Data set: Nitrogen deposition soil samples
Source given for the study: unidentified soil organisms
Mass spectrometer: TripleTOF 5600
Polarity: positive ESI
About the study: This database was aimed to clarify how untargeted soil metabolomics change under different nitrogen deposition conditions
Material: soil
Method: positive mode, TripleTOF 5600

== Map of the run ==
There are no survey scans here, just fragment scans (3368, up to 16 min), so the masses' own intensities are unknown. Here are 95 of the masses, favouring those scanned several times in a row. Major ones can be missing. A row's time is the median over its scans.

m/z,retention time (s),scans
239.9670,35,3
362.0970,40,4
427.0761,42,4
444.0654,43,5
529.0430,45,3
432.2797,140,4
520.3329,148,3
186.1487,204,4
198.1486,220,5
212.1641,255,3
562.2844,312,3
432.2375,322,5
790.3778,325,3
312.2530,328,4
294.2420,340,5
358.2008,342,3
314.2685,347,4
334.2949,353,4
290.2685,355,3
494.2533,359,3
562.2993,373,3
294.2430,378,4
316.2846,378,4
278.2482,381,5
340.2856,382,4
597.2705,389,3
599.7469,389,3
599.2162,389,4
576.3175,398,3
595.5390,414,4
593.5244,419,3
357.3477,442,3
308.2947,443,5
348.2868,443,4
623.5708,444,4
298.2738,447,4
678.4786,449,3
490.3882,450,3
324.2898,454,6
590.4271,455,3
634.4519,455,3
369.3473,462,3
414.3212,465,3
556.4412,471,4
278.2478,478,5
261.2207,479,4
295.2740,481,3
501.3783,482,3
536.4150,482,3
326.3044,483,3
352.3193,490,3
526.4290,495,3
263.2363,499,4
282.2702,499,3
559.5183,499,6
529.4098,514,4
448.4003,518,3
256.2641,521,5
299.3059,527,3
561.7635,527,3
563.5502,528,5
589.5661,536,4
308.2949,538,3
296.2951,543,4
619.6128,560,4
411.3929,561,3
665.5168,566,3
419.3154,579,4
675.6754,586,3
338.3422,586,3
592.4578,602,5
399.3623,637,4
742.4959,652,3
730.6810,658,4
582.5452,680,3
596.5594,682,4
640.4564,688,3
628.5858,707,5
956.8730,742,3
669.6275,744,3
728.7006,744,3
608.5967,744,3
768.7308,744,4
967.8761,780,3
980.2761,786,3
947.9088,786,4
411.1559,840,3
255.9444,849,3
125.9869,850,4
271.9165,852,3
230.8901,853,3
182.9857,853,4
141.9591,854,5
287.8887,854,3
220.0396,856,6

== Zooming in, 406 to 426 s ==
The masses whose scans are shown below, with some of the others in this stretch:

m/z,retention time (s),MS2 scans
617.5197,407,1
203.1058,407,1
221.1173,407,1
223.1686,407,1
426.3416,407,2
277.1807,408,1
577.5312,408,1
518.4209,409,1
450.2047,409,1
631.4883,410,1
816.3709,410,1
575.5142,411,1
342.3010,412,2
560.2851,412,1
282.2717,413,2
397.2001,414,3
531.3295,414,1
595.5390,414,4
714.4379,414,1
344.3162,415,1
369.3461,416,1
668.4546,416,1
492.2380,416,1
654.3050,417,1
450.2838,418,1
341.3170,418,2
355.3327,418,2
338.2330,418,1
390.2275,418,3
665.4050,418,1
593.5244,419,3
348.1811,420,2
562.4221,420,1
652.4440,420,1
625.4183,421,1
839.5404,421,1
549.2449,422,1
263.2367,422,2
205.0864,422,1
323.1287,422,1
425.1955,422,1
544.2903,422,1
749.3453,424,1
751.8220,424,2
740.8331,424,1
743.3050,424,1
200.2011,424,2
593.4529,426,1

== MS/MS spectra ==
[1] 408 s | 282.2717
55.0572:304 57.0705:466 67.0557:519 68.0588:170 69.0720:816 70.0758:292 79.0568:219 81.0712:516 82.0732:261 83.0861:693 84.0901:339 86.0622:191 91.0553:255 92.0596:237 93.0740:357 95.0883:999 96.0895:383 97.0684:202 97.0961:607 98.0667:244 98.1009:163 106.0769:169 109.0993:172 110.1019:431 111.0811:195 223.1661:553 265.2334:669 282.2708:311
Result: Fragments with one fitting formula: 81.0712 C6H9+, 67.0557 C5H7+, 57.0705 C4H9+.

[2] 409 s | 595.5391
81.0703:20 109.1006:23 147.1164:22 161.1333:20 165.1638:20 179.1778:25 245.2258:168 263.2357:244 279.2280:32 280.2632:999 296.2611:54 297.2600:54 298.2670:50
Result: Ion formula C36H71N2O4+; adduct and structure open. Estimated probability 0.99.
Peaks: 245.2258 = C18H29+; 263.2357 = C18H31O+; 280.2632 = C18H34NO+; 296.2611 = C18H34NO2+; 297.2600 = C22H33+

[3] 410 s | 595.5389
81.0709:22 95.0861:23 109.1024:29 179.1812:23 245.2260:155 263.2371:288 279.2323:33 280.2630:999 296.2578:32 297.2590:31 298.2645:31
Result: Tentative composition C36H71N2O4+. Estimated probability 0.65.
Peaks: 245.2260 = C18H29+; 263.2371 = C18H31O+; 280.2630 = C18H34NO+

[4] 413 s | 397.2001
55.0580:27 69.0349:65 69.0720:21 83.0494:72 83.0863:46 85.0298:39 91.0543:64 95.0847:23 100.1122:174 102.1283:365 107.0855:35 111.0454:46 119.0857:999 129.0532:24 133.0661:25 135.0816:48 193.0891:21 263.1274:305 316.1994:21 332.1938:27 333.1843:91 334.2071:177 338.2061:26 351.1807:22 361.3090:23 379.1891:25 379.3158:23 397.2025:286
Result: Ion C24H29O5+, likely [M+H]+ of C24H28O5; structure open. A better scan would help confirm this. Estimated probability 0.80.
Ranked candidates for C24H30O6 [M+H-H2O]+: Dimethyldibenzylidene sorbitol, Cc1ccc(C2OC3COC(c4ccc(C)c(C)c4)OC3C(C(O)CO)O2)cc1C (17%); Cc1ccc(C)c(C2OC3COC(c4cc(C)ccc4C)OC3C(C(O)CO)O2)c1 (4%); none of these (79%)
Peaks: 69.0349 = C4H5O+; 83.0494 = C5H7O+; 83.0863 = C6H11+; 91.0543 = C7H7+; 111.0454 = C6H7O2+; 119.0857 = C9H11+; 135.0816 = C9H11O+; 263.1274 = C15H19O4+; 333.1843 = C23H25O2+; 397.2025 = precursor

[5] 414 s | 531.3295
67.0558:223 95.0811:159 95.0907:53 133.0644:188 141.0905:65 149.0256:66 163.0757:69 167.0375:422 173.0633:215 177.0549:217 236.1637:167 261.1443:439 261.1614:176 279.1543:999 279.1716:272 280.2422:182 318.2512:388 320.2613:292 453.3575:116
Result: Tentative composition C31H47O7+. A better scan would help confirm this.

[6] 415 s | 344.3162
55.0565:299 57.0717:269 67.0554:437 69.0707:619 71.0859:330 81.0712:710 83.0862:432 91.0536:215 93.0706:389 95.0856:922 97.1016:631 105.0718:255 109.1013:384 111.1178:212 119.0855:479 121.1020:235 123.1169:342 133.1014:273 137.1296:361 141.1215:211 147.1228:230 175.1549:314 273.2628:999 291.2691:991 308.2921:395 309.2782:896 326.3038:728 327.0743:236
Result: Tentative composition C20H42NO3+. Estimated probability 0.66.
Peaks: 67.0554 = C5H7+; 69.0707 = C5H9+; 71.0859 = C5H11+; 81.0712 = C6H9+; 83.0862 = C6H11+; 91.0536 = C7H7+; 93.0706 = C7H9+; 95.0856 = C7H11+; 97.1016 = C7H13+; 109.1013 = C8H13+; 111.1178 = C8H15+; 119.0855 = C9H11+; 121.1020 = C9H13+; 123.1169 = C9H15+; 133.1014 = C10H13+; 291.2691 = C20H35O+; 309.2782 = C20H37O2+; 326.3038 = C20H40NO2+

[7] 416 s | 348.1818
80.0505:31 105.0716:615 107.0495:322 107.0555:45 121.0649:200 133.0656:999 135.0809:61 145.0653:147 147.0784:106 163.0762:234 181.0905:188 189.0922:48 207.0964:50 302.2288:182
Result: Ion C19H26NO5+, likely [M+NH4]+ of C19H22O5; structure open. Estimated probability 0.73.
Ranked candidates for C19H22O5 [M+NH4]+: OCC(O)COc1ccc(Cc2ccc(OCC3CO3)cc2)cc1 (18%); OCC(O)COc1ccccc1Cc1ccccc1OCC1CO1 (6%); OCC(O)COc1ccccc1Cc1ccc(OCC2CO2)cc1 (5%); none of these (71%)
Peaks: 107.0495 = C7H7O+; 121.0649 = C8H9O+; 133.0656 = C9H9O+; 135.0809 = C9H11O+; 145.0653 = C10H9O+; 163.0762 = C10H11O2+; 189.0922 = C12H13O2+

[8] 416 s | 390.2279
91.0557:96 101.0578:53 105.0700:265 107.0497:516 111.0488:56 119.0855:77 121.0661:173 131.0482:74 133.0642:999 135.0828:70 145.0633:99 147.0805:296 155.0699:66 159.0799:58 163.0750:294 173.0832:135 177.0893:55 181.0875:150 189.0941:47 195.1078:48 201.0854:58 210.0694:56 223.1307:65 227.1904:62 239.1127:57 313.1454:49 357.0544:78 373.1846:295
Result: Ion formula C22H32NO5+; adduct and structure open. Estimated probability 0.99.
Peaks: 91.0557 = C7H7+; 105.0700 = C8H9+; 107.0497 = C7H7O+; 119.0855 = C9H11+; 121.0661 = C8H9O+; 131.0482 = C9H7O+; 133.0642 = C9H9O+; 147.0805 = C10H11O+; 155.0699 = C8H11O3+; 159.0799 = C11H11O+; 163.0750 = C10H11O2+; 181.0875 = C10H13O3+; 313.1454 = C19H21O4+

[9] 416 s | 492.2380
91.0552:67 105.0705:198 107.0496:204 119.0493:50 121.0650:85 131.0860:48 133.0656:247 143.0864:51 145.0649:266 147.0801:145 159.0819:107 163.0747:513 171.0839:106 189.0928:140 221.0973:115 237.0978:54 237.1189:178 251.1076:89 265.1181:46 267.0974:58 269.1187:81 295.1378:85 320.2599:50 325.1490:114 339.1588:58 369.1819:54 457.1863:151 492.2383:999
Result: Ion formula C29H34NO6+; adduct and structure open. Estimated probability 0.99.
Peaks: 91.0552 = C7H7+; 105.0705 = C8H9+; 107.0496 = C7H7O+; 119.0493 = C8H7O+; 121.0650 = C8H9O+; 131.0860 = C10H11+; 133.0656 = C9H9O+; 143.0864 = C11H11+; 145.0649 = C10H9O+; 147.0801 = C10H11O+; 159.0819 = C11H11O+; 163.0747 = C10H11O2+; 189.0928 = C12H13O2+; 221.0973 = C16H13O+; 251.1076 = C17H15O2+; 269.1187 = C17H17O3+; 339.1588 = C21H23O4+; 492.2383 = precursor

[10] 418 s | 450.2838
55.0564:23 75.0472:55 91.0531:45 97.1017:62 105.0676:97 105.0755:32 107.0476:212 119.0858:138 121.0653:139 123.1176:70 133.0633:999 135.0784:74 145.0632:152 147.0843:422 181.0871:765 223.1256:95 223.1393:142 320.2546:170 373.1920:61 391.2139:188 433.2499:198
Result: Fragments with one fitting formula: 123.1176 C9H15+, 119.0858 C9H11+, 97.1017 C7H13+.

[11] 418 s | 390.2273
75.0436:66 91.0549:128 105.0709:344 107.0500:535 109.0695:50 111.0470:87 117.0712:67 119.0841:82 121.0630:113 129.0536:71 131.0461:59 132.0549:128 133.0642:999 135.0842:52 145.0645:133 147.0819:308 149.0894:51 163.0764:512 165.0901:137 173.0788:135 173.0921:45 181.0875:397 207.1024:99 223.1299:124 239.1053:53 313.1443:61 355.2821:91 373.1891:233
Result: Ion formula C22H32NO5+; adduct and structure open. Estimated probability 0.99.
Peaks: 75.0436 = C3H7O2+; 91.0549 = C7H7+; 105.0709 = C8H9+; 107.0500 = C7H7O+; 117.0712 = C9H9+; 129.0536 = C6H9O3+; 133.0642 = C9H9O+; 145.0645 = C10H9O+; 147.0819 = C10H11O+; 163.0764 = C10H11O2+; 165.0901 = C10H13O2+; 181.0875 = C10H13O3+; 207.1024 = C12H15O3+; 313.1443 = C19H21O4+

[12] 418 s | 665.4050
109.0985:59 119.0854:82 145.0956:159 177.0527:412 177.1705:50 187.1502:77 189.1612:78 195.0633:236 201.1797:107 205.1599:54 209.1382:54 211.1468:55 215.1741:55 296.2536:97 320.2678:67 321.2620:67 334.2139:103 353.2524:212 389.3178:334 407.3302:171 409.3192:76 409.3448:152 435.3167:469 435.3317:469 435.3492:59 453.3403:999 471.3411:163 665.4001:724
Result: Ion C40H57O8+, likely [M+H]+ of C40H56O8; structure open.

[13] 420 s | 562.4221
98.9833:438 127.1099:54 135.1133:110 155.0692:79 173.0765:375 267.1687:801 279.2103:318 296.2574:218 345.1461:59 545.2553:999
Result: Tentative composition C30H61NO6P+.

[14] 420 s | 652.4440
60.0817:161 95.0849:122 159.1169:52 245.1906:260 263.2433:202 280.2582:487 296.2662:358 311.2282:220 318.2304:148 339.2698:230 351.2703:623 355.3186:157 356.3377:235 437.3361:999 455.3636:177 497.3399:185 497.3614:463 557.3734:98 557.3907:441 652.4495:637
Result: Fragments with one fitting formula: 159.1169 C12H15+, 60.0817 C3H10N+.

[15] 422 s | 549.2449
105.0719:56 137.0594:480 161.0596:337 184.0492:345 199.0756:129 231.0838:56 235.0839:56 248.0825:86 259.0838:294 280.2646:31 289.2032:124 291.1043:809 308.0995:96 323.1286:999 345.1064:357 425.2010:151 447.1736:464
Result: [M+Na]+ of C30H38O8, probably COc1cc(C2Oc3c(OC)cc(C=CCOC(=O)CC(C)C)cc3C2COC(=O)CC(C)C)ccc1O. Estimated probability 0.72. Likely class: 2-arylbenzofuran flavonoids.
Ranked candidates for C30H38O8 [M+Na]+: COc1cc(C2Oc3c(OC)cc(C=CCOC(=O)CC(C)C)cc3C2COC(=O)CC(C)C)ccc1O (72%); none of these (28%)
Peaks: 137.0594 = C8H9O2+; 161.0596 = C10H9O2+; 199.0756 = C13H11O2+; 231.0838 = C8H16NaO6+; 259.0838 = C11H15O7+; 289.2032 = C15H29O5+

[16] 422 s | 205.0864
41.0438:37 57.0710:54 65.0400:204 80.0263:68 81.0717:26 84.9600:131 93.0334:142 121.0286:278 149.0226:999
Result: [M+H-H2O]+ of C12H14O4; best candidate, uncertain: Monobutyl phthalate, CCCCOC(=O)c1ccccc1C(=O)O. Estimated probability 0.69.
Ranked candidates for C12H14O4 [M+H-H2O]+: Monobutyl phthalate, CCCCOC(=O)c1ccccc1C(=O)O (69%); none of these (31%)
Peaks: 57.0710 = C4H9+; 65.0400 = C5H5+; 93.0334 = C6H5O+; 121.0286 = C7H5O2+; 149.0226 = C8H5O3+

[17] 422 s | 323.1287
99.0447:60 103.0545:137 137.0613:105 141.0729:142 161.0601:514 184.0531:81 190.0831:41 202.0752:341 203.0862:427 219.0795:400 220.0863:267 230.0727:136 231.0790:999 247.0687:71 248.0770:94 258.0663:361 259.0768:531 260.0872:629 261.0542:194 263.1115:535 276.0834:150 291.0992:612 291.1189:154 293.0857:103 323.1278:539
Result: Ion formula C20H19O4+; adduct and structure open. A better scan would help confirm this. Estimated probability 0.96.
Peaks: 99.0447 = C5H7O2+; 103.0545 = C8H7+; 161.0601 = C10H9O2+; 203.0862 = C16H11+; 219.0795 = C16H11O+; 231.0790 = C17H11O+; 259.0768 = C18H11O2+; 261.0542 = C17H9O3+; 323.1278 = precursor

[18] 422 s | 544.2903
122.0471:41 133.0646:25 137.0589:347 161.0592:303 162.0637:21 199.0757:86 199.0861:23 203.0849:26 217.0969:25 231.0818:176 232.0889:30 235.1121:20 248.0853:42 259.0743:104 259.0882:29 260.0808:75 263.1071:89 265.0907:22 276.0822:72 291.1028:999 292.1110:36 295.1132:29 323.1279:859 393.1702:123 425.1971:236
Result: Comes out with scan 15, and together they fit one molecule, C30H38O8, as [M+Na]+ there and [M+NH4]+ here. That would make the ion C30H42NO8+.
Ranked candidates for C30H38O8 [M+NH4]+: COc1cc(C2Oc3c(OC)cc(C=CCOC(=O)CC(C)C)cc3C2COC(=O)CC(C)C)ccc1O (49%); none of these (51%)
Peaks: 137.0589 = C8H9O2+; 161.0592 = C10H9O2+; 199.0757 = C13H11O2+; 231.0818 = C17H11O+; 259.0743 = C18H11O2+; 263.1071 = C18H15O2+; 291.1028 = C19H15O3+; 323.1279 = C20H19O4+; 425.1971 = C25H29O6+

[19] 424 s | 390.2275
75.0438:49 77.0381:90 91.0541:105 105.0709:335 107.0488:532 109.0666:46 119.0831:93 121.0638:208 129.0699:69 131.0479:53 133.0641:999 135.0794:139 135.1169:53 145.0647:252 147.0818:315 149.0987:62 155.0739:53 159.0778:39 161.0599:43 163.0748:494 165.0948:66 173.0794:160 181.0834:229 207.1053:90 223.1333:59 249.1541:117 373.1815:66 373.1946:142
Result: Ion formula C22H32NO5+; adduct and structure open. Estimated probability 0.99.
Peaks: 75.0438 = C3H7O2+; 77.0381 = C6H5+; 91.0541 = C7H7+; 105.0709 = C8H9+; 107.0488 = C7H7O+; 121.0638 = C8H9O+; 129.0699 = C10H9+; 133.0641 = C9H9O+; 135.0794 = C9H11O+; 135.1169 = C10H15+; 145.0647 = C10H9O+; 147.0818 = C10H11O+; 161.0599 = C10H9O2+; 163.0748 = C10H11O2+; 223.1333 = C13H19O3+

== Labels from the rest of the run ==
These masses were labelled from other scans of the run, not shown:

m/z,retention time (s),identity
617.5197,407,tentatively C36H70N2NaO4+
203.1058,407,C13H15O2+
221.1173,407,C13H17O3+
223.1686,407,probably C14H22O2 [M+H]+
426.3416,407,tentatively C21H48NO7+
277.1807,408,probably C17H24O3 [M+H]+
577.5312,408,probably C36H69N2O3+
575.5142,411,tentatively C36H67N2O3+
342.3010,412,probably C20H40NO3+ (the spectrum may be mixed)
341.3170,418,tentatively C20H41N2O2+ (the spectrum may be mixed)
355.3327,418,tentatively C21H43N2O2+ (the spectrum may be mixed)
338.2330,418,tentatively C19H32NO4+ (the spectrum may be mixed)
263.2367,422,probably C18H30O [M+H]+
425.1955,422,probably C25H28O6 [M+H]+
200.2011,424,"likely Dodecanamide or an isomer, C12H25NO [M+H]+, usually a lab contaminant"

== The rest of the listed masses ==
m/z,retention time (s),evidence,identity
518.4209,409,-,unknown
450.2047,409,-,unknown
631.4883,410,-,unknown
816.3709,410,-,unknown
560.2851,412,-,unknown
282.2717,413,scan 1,unknown
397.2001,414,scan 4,probably C24H28O5 [M+H]+
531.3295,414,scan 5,tentatively C31H47O7+
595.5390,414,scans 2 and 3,C36H71N2O4+
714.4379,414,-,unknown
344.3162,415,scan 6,tentatively C20H42NO3+
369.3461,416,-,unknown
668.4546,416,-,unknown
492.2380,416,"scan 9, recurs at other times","C29H34NO6+ (perhaps background, or a peak's tail)"
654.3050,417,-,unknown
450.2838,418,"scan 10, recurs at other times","unknown (perhaps background, or a peak's tail)"
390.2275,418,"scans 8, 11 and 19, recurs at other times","C22H32NO5+ (perhaps background, or a peak's tail)"
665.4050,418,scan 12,probably C40H56O8 [M+H]+
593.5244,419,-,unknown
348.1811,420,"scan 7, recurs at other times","probably C19H22O5 [M+NH4]+ (perhaps background, or a peak's tail)"
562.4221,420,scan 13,tentatively C30H61NO6P+
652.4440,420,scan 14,unknown
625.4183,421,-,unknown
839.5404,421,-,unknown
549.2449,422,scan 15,"likely COc1cc(C2Oc3c(OC)cc(C=CCOC(=O)CC(C)C)cc3C2COC(=O)CC(C)C)ccc1O, C30H38O8 [M+Na]+"
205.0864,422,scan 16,"tentatively Monobutyl phthalate, C12H14O4 [M+H-H2O]+, usually a lab contaminant"
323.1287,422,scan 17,probably C20H19O4+
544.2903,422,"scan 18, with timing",probably [M+NH4]+ of the molecule that gives 549.2449 (C30H38O8)
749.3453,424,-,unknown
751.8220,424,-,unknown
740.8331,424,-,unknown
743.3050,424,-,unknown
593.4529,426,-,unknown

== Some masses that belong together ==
- At 422 s, 2 masses probably come from one molecule, likely COc1cc(C2Oc3c(OC)cc(C=CCOC(=O)CC(C)C)cc3C2COC(=O)CC(C)C)ccc1O (C30H38O8): 549.2449 [M+Na]+ and 544.2903 [M+NH4]+.